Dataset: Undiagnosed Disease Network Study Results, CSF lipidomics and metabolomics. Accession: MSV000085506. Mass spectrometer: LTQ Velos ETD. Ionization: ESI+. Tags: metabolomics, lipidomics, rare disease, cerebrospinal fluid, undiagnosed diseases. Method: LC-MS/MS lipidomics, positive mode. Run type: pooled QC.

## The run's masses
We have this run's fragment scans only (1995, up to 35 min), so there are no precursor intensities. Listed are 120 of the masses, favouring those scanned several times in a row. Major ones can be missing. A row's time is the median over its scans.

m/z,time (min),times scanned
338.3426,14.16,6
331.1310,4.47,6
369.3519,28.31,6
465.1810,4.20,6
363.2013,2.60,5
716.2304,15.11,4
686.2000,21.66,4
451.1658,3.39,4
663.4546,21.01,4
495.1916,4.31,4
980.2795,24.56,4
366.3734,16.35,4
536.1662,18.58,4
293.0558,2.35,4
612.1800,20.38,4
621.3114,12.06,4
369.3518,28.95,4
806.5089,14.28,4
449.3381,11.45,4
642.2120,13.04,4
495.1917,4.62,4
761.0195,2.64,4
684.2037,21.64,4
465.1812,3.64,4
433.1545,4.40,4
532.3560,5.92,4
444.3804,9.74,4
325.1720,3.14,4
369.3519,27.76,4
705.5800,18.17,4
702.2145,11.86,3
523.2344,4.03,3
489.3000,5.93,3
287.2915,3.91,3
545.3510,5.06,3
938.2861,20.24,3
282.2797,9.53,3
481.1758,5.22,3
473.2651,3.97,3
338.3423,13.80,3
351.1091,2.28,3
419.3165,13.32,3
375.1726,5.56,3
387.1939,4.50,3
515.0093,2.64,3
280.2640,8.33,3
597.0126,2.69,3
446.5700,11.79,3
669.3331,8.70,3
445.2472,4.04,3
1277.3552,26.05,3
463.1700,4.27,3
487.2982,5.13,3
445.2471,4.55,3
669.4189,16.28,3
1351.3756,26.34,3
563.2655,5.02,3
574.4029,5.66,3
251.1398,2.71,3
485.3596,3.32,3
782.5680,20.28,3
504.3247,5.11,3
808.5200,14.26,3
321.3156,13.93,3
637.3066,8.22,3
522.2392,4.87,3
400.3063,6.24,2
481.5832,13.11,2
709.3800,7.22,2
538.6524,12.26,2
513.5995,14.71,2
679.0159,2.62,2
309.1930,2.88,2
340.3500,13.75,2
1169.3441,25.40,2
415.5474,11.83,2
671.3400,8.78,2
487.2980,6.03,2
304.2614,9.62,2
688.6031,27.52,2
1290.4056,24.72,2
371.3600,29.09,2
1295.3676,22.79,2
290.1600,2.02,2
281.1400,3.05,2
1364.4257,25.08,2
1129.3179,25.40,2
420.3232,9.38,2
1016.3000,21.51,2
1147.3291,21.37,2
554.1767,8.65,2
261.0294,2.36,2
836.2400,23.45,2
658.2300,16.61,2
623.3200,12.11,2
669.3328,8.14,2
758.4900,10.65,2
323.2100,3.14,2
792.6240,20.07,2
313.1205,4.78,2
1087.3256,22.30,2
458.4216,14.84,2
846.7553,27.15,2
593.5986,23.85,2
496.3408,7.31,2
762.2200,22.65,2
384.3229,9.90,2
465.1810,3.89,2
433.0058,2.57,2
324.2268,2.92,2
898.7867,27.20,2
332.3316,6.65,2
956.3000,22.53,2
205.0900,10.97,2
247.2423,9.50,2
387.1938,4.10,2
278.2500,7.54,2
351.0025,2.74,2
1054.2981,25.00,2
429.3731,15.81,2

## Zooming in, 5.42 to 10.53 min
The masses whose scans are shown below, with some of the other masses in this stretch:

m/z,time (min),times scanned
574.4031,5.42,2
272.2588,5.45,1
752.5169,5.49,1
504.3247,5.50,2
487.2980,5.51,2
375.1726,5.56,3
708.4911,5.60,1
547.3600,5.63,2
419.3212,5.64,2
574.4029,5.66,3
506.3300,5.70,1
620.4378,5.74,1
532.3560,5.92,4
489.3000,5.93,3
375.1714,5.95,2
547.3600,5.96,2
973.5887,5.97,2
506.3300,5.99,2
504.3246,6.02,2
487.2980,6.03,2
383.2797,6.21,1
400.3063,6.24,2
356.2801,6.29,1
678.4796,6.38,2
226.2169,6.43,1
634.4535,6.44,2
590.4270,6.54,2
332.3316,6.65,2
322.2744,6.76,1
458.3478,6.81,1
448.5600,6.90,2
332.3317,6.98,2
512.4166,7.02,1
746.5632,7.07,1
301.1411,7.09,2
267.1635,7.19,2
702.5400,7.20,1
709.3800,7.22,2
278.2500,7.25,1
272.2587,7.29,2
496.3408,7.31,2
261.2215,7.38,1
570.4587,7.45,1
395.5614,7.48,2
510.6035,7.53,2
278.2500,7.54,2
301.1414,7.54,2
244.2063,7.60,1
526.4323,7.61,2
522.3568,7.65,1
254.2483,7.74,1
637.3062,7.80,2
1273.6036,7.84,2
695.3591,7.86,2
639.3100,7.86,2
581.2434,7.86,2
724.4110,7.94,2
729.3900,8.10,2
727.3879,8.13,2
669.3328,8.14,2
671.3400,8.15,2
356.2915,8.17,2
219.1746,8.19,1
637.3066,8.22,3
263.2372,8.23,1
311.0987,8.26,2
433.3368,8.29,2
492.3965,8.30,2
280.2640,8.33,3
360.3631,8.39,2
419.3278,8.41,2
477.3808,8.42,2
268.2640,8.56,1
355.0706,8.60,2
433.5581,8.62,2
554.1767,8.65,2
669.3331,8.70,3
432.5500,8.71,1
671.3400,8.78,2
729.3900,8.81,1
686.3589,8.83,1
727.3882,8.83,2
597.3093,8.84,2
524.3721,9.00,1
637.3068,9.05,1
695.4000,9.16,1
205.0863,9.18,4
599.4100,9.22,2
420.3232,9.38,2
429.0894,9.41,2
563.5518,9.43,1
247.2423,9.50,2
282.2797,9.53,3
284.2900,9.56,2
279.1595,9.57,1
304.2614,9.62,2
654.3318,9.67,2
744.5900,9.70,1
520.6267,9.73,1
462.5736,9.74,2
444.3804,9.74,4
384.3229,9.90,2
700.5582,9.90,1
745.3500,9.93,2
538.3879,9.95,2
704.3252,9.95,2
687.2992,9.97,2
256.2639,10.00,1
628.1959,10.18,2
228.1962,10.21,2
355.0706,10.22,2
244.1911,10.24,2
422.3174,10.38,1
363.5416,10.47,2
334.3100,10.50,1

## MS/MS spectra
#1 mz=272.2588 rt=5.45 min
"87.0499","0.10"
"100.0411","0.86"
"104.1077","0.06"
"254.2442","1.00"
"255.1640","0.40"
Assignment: Composition C16H34NO2+; not identified further.

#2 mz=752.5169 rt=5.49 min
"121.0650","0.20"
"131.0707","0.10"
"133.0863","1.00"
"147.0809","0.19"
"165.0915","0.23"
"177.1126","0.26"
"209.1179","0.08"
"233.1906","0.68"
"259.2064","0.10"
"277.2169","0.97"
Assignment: [M+NH4]+ of C38H70O13; a weak lead is CC(C)(C)CC(C)(C)c1ccc(OCCOCCOCCOCCOCCOCCOCCOCCOCCOCCOCCOCCO)cc1 or something close to it.
Assigned peaks:
- 121.0650 C8H9O+
- 131.0707 C6H11O3+
- 133.0863 C6H13O3+
- 147.0809 C10H11O+
- 165.0915 C10H13O2+
- 177.1126 C8H17O4+
- 209.1179 C12H17O3+
- 233.1906 C16H25O+
- 259.2064 C18H27O+
- 277.2169 C18H29O2+
Chance of each structure for C38H70O13 [M+NH4]+:
- CC(C)(C)CC(C)(C)c1ccc(OCCOCCOCCOCCOCCOCCOCCOCCOCCOCCOCCOCCO)cc1: 0.42
- CCCCCCCCc1ccc(OCCOCCOCCOCCOCCOCCOCCOCCOCCOCCOCCOCCO)cc1: 0.17
- none of these: 0.41

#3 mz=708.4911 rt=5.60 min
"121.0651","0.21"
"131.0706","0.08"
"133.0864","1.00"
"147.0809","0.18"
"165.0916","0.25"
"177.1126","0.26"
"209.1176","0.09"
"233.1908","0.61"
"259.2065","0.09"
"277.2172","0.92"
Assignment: C36H70NO12+; most likely C36H66O12 as [M+NH4]+. No structure assigned.
Assigned peaks:
- 121.0651 C8H9O+
- 131.0706 C6H11O3+
- 133.0864 C6H13O3+
- 147.0809 C10H11O+
- 165.0916 C10H13O2+
- 177.1126 C8H17O4+
- 209.1176 C12H17O3+
- 233.1908 C16H25O+
- 259.2065 C18H27O+
- 277.2172 C18H29O2+
Chance of each structure for C36H66O12 [M+NH4]+:
- Octoxynol-11, CC(C)(C)CC(C)(C)c1ccc(OCCOCCOCCOCCOCCOCCOCCOCCOCCOCCOCCO)cc1: 0.44
- CCCCCCCCc1ccc(OCCOCCOCCOCCOCCOCCOCCOCCOCCOCCOCCO)cc1: 0.20
- none of these: 0.36

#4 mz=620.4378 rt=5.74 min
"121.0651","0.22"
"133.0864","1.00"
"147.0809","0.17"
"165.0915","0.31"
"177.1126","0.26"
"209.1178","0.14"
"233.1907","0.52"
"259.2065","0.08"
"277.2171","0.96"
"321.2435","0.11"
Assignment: C32H62NO10+; most likely C32H58O10 as [M+NH4]+. No structure assigned. Class: Benzene and substituted derivatives.
Assigned peaks:
- 121.0651 C8H9O+
- 133.0864 C6H13O3+
- 147.0809 C10H11O+
- 165.0915 C10H13O2+
- 177.1126 C8H17O4+
- 209.1178 C12H17O3+
- 233.1907 C16H25O+
- 259.2065 C18H27O+
- 277.2171 C18H29O2+
- 321.2435 C20H33O3+
Chance of each structure for C32H58O10 [M+NH4]+:
- Igepal CA, CC(C)(C)CC(C)(C)c1ccc(OCCOCCOCCOCCOCCOCCOCCOCCOCCO)cc1: 0.44
- CCCCCCCCc1ccc(OCCOCCOCCOCCOCCOCCOCCOCCOCCO)cc1: 0.14
- none of these: 0.42

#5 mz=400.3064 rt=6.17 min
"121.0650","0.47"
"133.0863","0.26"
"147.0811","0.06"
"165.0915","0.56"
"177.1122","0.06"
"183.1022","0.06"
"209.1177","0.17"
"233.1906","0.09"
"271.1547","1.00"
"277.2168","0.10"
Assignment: Tentatively Triton X-45(n=4), CC(C)(C)CC(C)(C)c1ccc(OCCOCCOCCOCCO)cc1 (C22H38O5, [M+NH4]+).
Assigned peaks:
- 121.0650 C8H9O+
- 147.0811 C10H11O+
- 165.0915 C10H13O2+
- 183.1022 C10H15O3+
- 209.1177 C12H17O3+
- 271.1547 C14H23O5+
Chance of each structure for C22H38O5 [M+NH4]+:
- Triton X-45(n=4), CC(C)(C)CC(C)(C)c1ccc(OCCOCCOCCOCCO)cc1: 0.62
- CCCCCC(C)(C)c1ccc(OCCOCCOCCOCCO)cc1: 0.04
- none of these: 0.34

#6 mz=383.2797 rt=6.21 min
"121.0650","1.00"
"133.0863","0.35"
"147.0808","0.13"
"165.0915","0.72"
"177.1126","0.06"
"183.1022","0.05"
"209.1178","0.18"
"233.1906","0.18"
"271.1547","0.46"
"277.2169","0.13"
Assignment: Comes out with scan 5, and the two masses fit one molecule, C22H38O5, as [M+NH4]+ there and [M+H]+ here. So this ion is probably C22H39O5+.
Assigned peaks:
- 121.0650 C8H9O+
- 147.0808 C10H11O+
- 165.0915 C10H13O2+
- 183.1022 C10H15O3+
- 209.1178 C12H17O3+
- 233.1906 C16H25O+
- 271.1547 C14H23O5+
- 277.2169 C18H29O2+

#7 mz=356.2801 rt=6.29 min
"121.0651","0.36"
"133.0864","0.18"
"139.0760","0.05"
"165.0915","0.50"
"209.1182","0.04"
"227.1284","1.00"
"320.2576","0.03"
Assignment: Composition C20H38NO4+; not identified further. Class: Benzene and substituted derivatives.
Assigned peaks:
- 121.0651 C8H9O+
- 139.0760 C8H11O2+
- 165.0915 C10H13O2+
- 227.1284 C12H19O4+

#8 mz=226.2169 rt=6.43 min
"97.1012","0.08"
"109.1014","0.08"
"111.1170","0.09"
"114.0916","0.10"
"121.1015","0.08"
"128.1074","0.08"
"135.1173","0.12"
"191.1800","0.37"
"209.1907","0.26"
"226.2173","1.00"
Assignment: Composition C14H28NO+; not identified further. Class: Fatty Acyls.
Assigned peaks:
- 97.1012 C7H13+
- 109.1014 C8H13+
- 111.1170 C8H15+
- 114.0916 C6H12NO+
- 121.1015 C9H13+
- 128.1074 C7H14NO+
- 191.1800 C14H23+
- 209.1907 C14H25O+
- 226.2173 precursor

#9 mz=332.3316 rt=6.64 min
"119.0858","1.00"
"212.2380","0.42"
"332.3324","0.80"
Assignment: Composition C23H42N+; not identified further. Class: Benzene and substituted derivatives.
Assigned peaks:
- 119.0858 C9H11+
- 212.2380 C14H30N+
- 332.3324 precursor

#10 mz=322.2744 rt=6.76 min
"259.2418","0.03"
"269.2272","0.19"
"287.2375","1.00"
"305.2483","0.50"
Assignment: Composition C20H36NO2+; not identified further.
Assigned peaks:
- 269.2272 C20H29+
- 287.2375 C20H31O+
- 305.2483 C20H33O2+

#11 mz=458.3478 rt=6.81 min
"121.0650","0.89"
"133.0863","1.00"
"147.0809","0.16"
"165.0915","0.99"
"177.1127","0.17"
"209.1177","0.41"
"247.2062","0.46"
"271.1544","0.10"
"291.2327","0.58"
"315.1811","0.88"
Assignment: C25H48NO6+; most likely C25H44O6 as [M+NH4]+. No structure assigned. Class: Benzene and substituted derivatives.
Assigned peaks:
- 121.0650 C8H9O+
- 147.0809 C10H11O+
- 165.0915 C10H13O2+
- 209.1177 C12H17O3+
- 247.2062 C17H27O+
- 271.1544 C14H23O5+
- 315.1811 C16H27O6+
Chance of each structure for C25H44O6 [M+NH4]+:
- CCCCCCC(C)(C)c1ccc(OCCOCCOCCOCCOCCO)cc1: 0.43
- CCCCCCCCCc1ccc(OCCOCCOCCOCCOCCO)cc1: 0.11
- CCCCCC(C)(CC)c1ccc(OCCOCCOCCOCCOCCO)cc1: 0.04
- CCC(C)CCC(CC)c1ccc(OCCOCCOCCOCCOCCO)cc1: 0.04
- none of these: 0.38

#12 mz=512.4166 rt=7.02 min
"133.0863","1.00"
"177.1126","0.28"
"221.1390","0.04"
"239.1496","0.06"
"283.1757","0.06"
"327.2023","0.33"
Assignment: C26H58NO8+; most likely C26H54O8 as [M+NH4]+. No structure assigned. Class: Organooxygen compounds.
Assigned peaks:
- 133.0863 C6H13O3+
- 177.1126 C8H17O4+
- 239.1496 C10H23O6+
- 283.1757 C12H27O7+
- 327.2023 C14H31O8+
Chance of each structure for C26H54O8 [M+NH4]+:
- Dodecylheptaglycol, CCCCCCCCCCCCOCCOCCOCCOCCOCCOCCOCCO: 0.38
- CCCCCCCCCCC(C)OCCOCCOCCOCCOCCOCCOCCO (in silico): 0.04
- CCCCCCCC(CCCC)OCCOCCOCCOCCOCCOCCOCCO: 0.04
- none of these: 0.54

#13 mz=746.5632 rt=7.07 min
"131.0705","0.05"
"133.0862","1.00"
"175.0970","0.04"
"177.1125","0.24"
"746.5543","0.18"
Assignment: [M+NH4]+ of C37H76O13; a weak lead is CCCCCCCCCCCCCOCCOCCOCCOCCOCCOCCOCCOCCOCCOCCOCCOCCO or something close to it. Class: Organooxygen compounds.
Assigned peaks:
- 131.0705 C6H11O3+
- 133.0862 C6H13O3+
- 177.1125 C8H17O4+
Chance of each structure for C37H76O13 [M+NH4]+:
- CCCCCCCCCCCCCOCCOCCOCCOCCOCCOCCOCCOCCOCCOCCOCCOCCO: 0.35
- CC(C)CCCCCCCCCCOCCOCCOCCOCCOCCOCCOCCOCCOCCOCCOCCOCCO: 0.06
- none of these: 0.59

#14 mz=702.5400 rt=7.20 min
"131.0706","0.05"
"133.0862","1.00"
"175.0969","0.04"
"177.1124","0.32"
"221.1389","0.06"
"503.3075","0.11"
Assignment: C35H76NO12+; most likely C35H72O12 as [M+NH4]+. No structure assigned. Class: Organooxygen compounds.
Assigned peaks:
- 131.0706 C6H11O3+
- 133.0862 C6H13O3+
- 177.1124 C8H17O4+
- 221.1389 C10H21O5+
- 503.3075 C22H47O12+
Chance of each structure for C35H72O12 [M+NH4]+:
- CCCCCCCCCCCCCOCCOCCOCCOCCOCCOCCOCCOCCOCCOCCOCCO: 0.26
- CC(C)CCCCCCCCCCOCCOCCOCCOCCOCCOCCOCCOCCOCCOCCOCCO: 0.11
- none of these: 0.63

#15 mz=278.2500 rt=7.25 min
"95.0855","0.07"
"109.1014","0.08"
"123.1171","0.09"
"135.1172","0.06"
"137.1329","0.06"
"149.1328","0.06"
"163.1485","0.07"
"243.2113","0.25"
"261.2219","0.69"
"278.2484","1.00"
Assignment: Composition C18H32NO+; not identified further.
Assigned peaks:
- 95.0855 C7H11+
- 109.1014 C8H13+
- 123.1171 C9H15+
- 135.1172 C10H15+
- 137.1329 C10H17+
- 149.1328 C11H17+
- 163.1485 C12H19+
- 243.2113 C18H27+
- 261.2219 C18H29O+
- 278.2484 precursor

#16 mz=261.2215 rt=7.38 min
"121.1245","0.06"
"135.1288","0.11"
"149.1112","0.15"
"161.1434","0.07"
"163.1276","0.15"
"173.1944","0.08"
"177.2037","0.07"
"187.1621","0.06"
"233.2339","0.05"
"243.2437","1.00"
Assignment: Tentative composition C18H29O+. This scan alone may not settle the call. Much of the strong signal is not assigned to this ion.

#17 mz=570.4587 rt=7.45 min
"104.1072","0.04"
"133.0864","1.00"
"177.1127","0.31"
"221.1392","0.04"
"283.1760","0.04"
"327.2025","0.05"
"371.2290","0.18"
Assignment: C29H64NO9+; most likely C29H60O9 as [M+NH4]+. No structure assigned. Class: Organooxygen compounds.
Assigned peaks:
- 133.0864 C6H13O3+
- 177.1127 C8H17O4+
- 327.2025 C14H31O8+
- 371.2290 C16H35O9+
Chance of each structure for C29H60O9 [M+NH4]+:
- CCCCCCCCCCCC(C)OCCOCCOCCOCCOCCOCCOCCOCCO: 0.27
- CCCCCCCCCCCCCOCCOCCOCCOCCOCCOCCOCCOCCO: 0.18
- none of these: 0.55

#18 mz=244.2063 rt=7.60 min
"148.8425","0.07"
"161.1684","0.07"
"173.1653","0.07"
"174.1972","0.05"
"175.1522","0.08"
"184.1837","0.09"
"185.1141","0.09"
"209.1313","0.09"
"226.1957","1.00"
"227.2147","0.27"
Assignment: Precursor loses H2O to 226.1957. No confident formula. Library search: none.

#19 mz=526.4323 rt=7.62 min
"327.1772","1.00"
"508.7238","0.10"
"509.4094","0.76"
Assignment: Composition C27H60NO8+; not identified further. This scan alone may not settle the call. Much of the strong signal is not assigned to this ion.

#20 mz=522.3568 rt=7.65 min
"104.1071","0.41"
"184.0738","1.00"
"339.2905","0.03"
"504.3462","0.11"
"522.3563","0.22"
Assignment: Level 3: LPC 18:1 | C26H52NO7P | [M+H]+.
Assigned peaks:
- 104.1071 C5H14NO+
- 184.0738 C5H15NO4P+
- 504.3462 C26H51NO6P+
- 522.3563 precursor

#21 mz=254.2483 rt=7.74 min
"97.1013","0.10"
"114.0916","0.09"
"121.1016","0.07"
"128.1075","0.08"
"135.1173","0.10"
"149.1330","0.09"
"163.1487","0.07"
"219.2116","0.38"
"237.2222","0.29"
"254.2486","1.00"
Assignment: C16H32NO+; most likely C16H31NO as [M+H]+. No structure assigned. Class: Fatty Acyls.
Assigned peaks:
- 97.1013 C7H13+
- 114.0916 C6H12NO+
- 121.1016 C9H13+
- 128.1075 C7H14NO+
- 135.1173 C10H15+
- 219.2116 C16H27+
- 237.2222 C16H29O+
- 254.2486 precursor

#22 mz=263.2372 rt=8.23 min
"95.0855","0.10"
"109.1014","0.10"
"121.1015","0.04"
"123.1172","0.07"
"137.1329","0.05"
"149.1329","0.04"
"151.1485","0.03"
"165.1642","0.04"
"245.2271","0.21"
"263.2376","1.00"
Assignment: Composition C18H31O+; not identified further. Class: Fatty Acyls.
Assigned peaks:
- 95.0855 C7H11+
- 109.1014 C8H13+
- 121.1015 C9H13+
- 123.1172 C9H15+
- 137.1329 C10H17+
- 149.1329 C11H17+
- 151.1485 C11H19+
- 165.1642 C12H21+
- 245.2271 C18H29+
- 263.2376 precursor

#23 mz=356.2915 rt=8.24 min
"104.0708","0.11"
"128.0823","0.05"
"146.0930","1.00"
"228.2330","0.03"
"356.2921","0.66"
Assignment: C19H38N3O3+; most likely C19H37N3O3 as [M+H]+. No structure assigned.
Assigned peaks:
- 104.0708 C4H10NO2+
- 128.0823 C5H10N3O+
- 146.0930 C5H12N3O2+
- 356.2921 precursor
Chance of each structure for C19H37N3O3 [M+H]+:
- CCCCCCCCCCCCCC(=O)NC(=N)N(C)CC(=O)OC (in silico): 0.15
- none of these: 0.85

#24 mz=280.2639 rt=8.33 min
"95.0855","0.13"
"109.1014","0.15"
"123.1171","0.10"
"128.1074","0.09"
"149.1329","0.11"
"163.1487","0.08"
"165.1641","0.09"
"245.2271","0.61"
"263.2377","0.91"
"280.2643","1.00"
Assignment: Composition C18H34NO+; not identified further.
Assigned peaks:
- 95.0855 C7H11+
- 109.1014 C8H13+
- 123.1171 C9H15+
- 128.1074 C7H14NO+
- 149.1329 C11H17+
- 163.1487 C12H19+
- 165.1641 C12H21+
- 245.2271 C18H29+
- 263.2377 C18H31O+
- 280.2643 precursor

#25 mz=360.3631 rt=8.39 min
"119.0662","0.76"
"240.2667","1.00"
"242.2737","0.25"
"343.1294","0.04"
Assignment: Composition C25H46N+; not identified further.

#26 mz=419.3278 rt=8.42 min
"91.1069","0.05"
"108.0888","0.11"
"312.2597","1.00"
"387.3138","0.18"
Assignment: Composition C25H43N2O3+; not identified further. This scan alone may not settle the call. Much of the strong signal is not assigned to this ion.

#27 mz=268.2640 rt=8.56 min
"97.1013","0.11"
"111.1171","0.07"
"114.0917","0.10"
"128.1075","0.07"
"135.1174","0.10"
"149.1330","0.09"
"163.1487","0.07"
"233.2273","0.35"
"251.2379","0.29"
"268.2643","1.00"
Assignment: Likely the lipid FA 17:1 amide (C17H33NO, [M+H]+).
Assigned peaks:
- 97.1013 C7H13+
- 111.1171 C8H15+
- 114.0917 C6H12NO+
- 128.1075 C7H14NO+
- 135.1174 C10H15+
- 233.2273 C17H29+
- 251.2379 C17H31O+
- 268.2643 precursor

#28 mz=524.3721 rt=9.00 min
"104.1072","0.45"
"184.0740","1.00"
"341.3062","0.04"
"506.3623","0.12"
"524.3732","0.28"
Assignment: LPC 18:0, C26H54NO7P, [M+H]+; lysophosphatidylcholine by its class-specific fragments.
Assigned peaks:
- 104.1072 C5H14NO+
- 184.0740 C5H15NO4P+
- 506.3623 C26H53NO6P+
- 524.3732 precursor

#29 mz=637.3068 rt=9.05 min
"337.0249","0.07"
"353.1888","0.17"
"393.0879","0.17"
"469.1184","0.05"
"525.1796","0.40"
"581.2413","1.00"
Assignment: Tentative formulas, best first: C33H51O8P2+, score 0.16. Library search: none.

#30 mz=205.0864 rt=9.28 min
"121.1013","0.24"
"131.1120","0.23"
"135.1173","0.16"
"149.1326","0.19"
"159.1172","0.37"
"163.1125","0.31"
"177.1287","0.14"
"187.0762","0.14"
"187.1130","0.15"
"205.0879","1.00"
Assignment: Tentative composition C12H13O3+. This scan alone may not settle the call.

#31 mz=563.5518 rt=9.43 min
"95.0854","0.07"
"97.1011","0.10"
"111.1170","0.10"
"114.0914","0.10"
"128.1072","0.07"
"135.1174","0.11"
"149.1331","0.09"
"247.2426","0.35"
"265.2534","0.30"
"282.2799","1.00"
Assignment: Composition C36H71N2O2+; not identified further. Class: Fatty Acyls.
Assigned peaks:
- 95.0854 C7H11+
- 97.1011 C7H13+
- 111.1170 C8H15+
- 114.0914 C6H12NO+
- 128.1072 C7H14NO+
- 135.1174 C10H15+
- 149.1331 C11H17+
- 247.2426 C18H31+
- 265.2534 C18H33O+
- 282.2799 C18H36NO+

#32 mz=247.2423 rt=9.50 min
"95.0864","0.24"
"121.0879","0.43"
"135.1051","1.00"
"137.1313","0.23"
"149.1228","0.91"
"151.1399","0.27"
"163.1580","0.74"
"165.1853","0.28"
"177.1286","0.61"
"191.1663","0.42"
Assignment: Composition C18H31+; not identified further. This scan alone may not settle the call. Much of the strong signal is not assigned to this ion.

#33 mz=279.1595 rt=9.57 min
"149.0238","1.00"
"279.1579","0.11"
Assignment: C16H23O4+; most likely C16H22O4 as [M+H]+. No structure assigned. Class: Benzene and substituted derivatives.
Assigned peaks:
- 149.0238 C8H5O3+
- 279.1579 precursor

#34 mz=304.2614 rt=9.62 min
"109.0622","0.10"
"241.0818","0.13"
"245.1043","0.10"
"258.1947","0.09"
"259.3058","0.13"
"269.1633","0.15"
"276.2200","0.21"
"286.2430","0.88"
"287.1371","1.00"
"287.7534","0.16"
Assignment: Composition C18H35NNaO+; not identified further. Another ion of the same compound would help confirm this.

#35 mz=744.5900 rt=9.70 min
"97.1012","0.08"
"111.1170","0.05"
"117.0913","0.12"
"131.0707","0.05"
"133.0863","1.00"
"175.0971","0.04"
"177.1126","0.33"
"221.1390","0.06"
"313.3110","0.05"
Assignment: Tentative formulas, best first: C42H83NO7P+, score 0.85. Top candidate: [M+H]+ of C42H82NO7P. Assuming C42H83NO7P+: peaks explained: 313.3110 C20H41O2+, 131.0707 C6H11O3+, 117.0913 C6H13O2+, 111.1170 C8H15+, 97.1012 C7H13+. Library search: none.

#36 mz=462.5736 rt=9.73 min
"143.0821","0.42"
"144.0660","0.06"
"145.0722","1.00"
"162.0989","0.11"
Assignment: Fragments with one fitting formula: 144.0660 C6H10NO3+, 143.0821 C6H11N2O2+. No confident formula. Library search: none.

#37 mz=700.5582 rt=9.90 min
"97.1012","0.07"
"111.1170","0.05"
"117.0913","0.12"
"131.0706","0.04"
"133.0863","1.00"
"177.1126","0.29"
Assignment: C36H78NO11+; most likely C36H74O11 as [M+NH4]+. No structure assigned. Class: Organooxygen compounds.
Assigned peaks:
- 97.1012 C7H13+
- 111.1170 C8H15+
- 117.0913 C6H13O2+
- 131.0706 C6H11O3+
- 133.0863 C6H13O3+
- 177.1126 C8H17O4+
Chance of each structure for C36H74O11 [M+NH4]+:
- CCCCCCCCCCCCCCCCOCCOCCOCCOCCOCCOCCOCCOCCOCCOCCO: 0.50
- none of these: 0.50

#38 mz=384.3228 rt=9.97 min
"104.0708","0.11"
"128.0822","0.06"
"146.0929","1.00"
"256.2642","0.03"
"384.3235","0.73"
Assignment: C21H42N3O3+; most likely C21H41N3O3 as [M+H]+. No structure assigned. Class: Carboxylic acids and derivatives.
Assigned peaks:
- 104.0708 C4H10NO2+
- 128.0822 C5H10N3O+
- 146.0929 C5H12N3O2+
- 384.3235 precursor
Chance of each structure for C21H41N3O3 [M+H]+:
- CCCCCCCCCCCCCCCC(=O)NC(=N)N(C)CC(=O)OC (in silico): 0.15
- none of these: 0.85

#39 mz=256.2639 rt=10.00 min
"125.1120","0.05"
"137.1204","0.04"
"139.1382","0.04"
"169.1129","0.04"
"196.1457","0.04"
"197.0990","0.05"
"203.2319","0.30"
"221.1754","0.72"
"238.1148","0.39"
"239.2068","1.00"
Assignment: Tentative composition C16H34NO+. This scan alone may not settle the call.

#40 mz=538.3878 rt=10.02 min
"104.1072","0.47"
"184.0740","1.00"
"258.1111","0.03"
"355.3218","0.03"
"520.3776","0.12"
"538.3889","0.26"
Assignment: Level 3: LPC 19:0 | C27H56NO7P | [M+H]+.
Assigned peaks:
- 104.1072 C5H14NO+
- 184.0740 C5H15NO4P+
- 520.3776 C27H55NO6P+
- 538.3889 precursor

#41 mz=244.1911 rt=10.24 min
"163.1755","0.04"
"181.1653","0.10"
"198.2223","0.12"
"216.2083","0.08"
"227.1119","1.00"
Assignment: Tentative composition C13H26NO3+. Much of the strong signal is not assigned to this ion.

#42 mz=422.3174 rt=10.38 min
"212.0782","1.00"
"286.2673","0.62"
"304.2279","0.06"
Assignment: Tentative composition C27H40N3O+.

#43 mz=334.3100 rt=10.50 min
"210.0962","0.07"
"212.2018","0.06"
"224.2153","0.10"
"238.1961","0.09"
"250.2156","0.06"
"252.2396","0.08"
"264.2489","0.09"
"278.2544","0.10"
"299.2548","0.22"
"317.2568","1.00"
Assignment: Tentative composition C22H40NO+. This scan alone may not settle the call. Much of the strong signal is not assigned to this ion.

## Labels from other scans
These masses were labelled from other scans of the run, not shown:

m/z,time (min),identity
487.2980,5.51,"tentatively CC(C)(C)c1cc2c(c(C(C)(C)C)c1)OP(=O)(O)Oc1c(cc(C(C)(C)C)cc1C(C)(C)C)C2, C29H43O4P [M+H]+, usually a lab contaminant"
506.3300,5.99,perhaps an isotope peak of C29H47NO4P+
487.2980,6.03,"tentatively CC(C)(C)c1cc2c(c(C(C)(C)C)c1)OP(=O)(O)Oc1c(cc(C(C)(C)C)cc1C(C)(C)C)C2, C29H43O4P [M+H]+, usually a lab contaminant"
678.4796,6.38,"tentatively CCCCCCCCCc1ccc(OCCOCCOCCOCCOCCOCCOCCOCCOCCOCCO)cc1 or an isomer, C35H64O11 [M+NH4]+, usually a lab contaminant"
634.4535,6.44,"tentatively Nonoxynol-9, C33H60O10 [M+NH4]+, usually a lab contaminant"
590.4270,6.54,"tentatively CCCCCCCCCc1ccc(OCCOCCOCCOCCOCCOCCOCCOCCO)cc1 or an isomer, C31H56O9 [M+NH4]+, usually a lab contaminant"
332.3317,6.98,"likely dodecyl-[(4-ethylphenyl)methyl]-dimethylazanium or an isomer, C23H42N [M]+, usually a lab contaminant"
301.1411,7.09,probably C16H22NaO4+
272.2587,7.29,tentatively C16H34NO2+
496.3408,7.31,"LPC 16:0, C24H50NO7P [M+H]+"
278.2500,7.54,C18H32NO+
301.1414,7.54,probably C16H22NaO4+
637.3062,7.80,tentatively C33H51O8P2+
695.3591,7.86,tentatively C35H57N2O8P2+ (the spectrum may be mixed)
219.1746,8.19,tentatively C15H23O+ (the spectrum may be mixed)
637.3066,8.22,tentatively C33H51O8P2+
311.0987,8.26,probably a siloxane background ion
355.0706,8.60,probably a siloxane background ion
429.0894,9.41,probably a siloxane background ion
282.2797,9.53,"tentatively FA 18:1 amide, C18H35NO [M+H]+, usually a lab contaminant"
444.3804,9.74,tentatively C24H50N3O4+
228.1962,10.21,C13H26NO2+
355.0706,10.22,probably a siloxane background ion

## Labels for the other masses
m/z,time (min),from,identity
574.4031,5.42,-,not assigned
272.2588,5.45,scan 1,probably C16H34NO2+
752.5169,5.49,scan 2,"tentatively CC(C)(C)CC(C)(C)c1ccc(OCCOCCOCCOCCOCCOCCOCCOCCOCCOCCOCCOCCO)cc1 or an isomer, C38H70O13 [M+NH4]+, usually a lab contaminant"
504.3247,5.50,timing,"probably [M+NH4]+ of the molecule that gives 487.2980 (C29H43O4P), usually a lab contaminant"
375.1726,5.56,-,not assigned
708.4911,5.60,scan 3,probably C36H66O12 [M+NH4]+
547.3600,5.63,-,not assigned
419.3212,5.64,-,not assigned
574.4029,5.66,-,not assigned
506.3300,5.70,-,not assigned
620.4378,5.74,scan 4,probably C32H58O10 [M+NH4]+
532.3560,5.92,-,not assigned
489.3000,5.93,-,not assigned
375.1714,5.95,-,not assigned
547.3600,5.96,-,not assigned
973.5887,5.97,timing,"probably [2M+H]+ of the molecule that gives 487.2980 (C29H43O4P), usually a lab contaminant"
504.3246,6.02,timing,"probably [M+NH4]+ of the molecule that gives 487.2980 (C29H43O4P), usually a lab contaminant"
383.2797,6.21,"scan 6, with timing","probably [M+H]+ of the molecule that gives 400.3063 (tentatively Triton X-45(n=4)), usually a lab contaminant"
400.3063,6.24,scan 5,"tentatively Triton X-45(n=4), C22H38O5 [M+NH4]+, usually a lab contaminant"
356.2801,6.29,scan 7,C20H38NO4+
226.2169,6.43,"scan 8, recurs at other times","C14H28NO+ (perhaps background, or a peak's tail)"
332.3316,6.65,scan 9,C23H42N+
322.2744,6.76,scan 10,C20H36NO2+
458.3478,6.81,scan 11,"probably C25H44O6 [M+NH4]+, in a PEG-type series, so probably a contaminant"
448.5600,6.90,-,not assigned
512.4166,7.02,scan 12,probably C26H54O8 [M+NH4]+
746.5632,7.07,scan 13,"tentatively CCCCCCCCCCCCCOCCOCCOCCOCCOCCOCCOCCOCCOCCOCCOCCOCCO or an isomer, C37H76O13 [M+NH4]+, usually a lab contaminant"
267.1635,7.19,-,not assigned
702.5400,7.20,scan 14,probably C35H72O12 [M+NH4]+
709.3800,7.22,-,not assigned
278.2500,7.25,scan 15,C18H32NO+
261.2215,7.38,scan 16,tentatively C18H29O+ (the spectrum may be mixed)
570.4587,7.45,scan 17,probably C29H60O9 [M+NH4]+
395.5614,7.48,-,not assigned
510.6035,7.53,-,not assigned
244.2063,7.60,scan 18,not assigned
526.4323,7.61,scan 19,probably C27H60NO8+ (the spectrum may be mixed)
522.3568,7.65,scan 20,"LPC 18:1, C26H52NO7P [M+H]+"
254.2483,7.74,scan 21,probably C16H31NO [M+H]+
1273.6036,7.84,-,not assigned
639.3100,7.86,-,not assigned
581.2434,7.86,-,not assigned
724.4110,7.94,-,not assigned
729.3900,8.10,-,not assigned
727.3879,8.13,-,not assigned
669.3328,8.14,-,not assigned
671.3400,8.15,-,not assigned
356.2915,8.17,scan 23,probably C19H37N3O3 [M+H]+
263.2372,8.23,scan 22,C18H31O+
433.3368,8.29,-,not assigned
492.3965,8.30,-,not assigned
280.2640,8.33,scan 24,C18H34NO+
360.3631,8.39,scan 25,probably C25H46N+
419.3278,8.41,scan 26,probably C25H43N2O3+ (the spectrum may be mixed)
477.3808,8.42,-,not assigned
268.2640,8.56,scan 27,"likely FA 17:1 amide, C17H33NO [M+H]+, usually a lab contaminant"
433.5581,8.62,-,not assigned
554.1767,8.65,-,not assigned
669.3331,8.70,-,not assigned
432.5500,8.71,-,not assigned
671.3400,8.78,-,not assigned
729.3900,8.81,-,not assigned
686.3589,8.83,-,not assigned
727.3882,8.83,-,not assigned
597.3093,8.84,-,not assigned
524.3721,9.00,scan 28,"LPC 18:0, C26H54NO7P [M+H]+"
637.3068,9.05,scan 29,not assigned
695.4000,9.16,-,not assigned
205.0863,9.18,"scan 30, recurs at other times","tentatively C12H13O3+ (perhaps background, or a peak's tail)"
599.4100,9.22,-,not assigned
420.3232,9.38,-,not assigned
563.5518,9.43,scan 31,C36H71N2O2+
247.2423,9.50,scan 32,probably C18H31+ (the spectrum may be mixed)
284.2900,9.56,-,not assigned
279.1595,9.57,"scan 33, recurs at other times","probably C16H22O4 [M+H]+ (perhaps background, or a peak's tail)"
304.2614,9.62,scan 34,probably C18H35NNaO+
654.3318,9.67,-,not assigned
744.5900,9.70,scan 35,not assigned
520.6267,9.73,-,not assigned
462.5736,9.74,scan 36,not assigned
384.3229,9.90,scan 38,probably C21H41N3O3 [M+H]+
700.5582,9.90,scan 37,probably C36H74O11 [M+NH4]+
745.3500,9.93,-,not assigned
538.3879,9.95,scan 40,"LPC 19:0, C27H56NO7P [M+H]+"
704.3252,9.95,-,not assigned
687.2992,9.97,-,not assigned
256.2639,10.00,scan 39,tentatively C16H34NO+
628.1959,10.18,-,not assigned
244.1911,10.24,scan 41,tentatively C13H26NO3+ (the spectrum may be mixed)
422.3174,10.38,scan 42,tentatively C27H40N3O+
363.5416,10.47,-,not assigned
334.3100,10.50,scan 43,tentatively C22H40NO+ (the spectrum may be mixed)

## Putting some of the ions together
- At 5.51 min, 2 masses probably come from one molecule, tentatively CC(C)(C)c1cc2c(c(C(C)(C)C)c1)OP(=O)(O)Oc1c(cc(C(C)(C)C)cc1C(C)(C)C)C2 (C29H43O4P), usually a lab contaminant: 487.2980 [M+H]+ and 504.3247 [M+NH4]+.
- At 6.03 min, 3 masses probably come from one molecule, tentatively CC(C)(C)c1cc2c(c(C(C)(C)C)c1)OP(=O)(O)Oc1c(cc(C(C)(C)C)cc1C(C)(C)C)C2 (C29H43O4P), usually a lab contaminant: 487.2980 [M+H]+, 504.3246 [M+NH4]+ and 973.5887 [2M+H]+.
- At 6.24 min, 2 masses probably come from one molecule, tentatively Triton X-45(n=4) (C22H38O5), usually a lab contaminant: 400.3063 [M+NH4]+ and 383.2797 [M+H]+.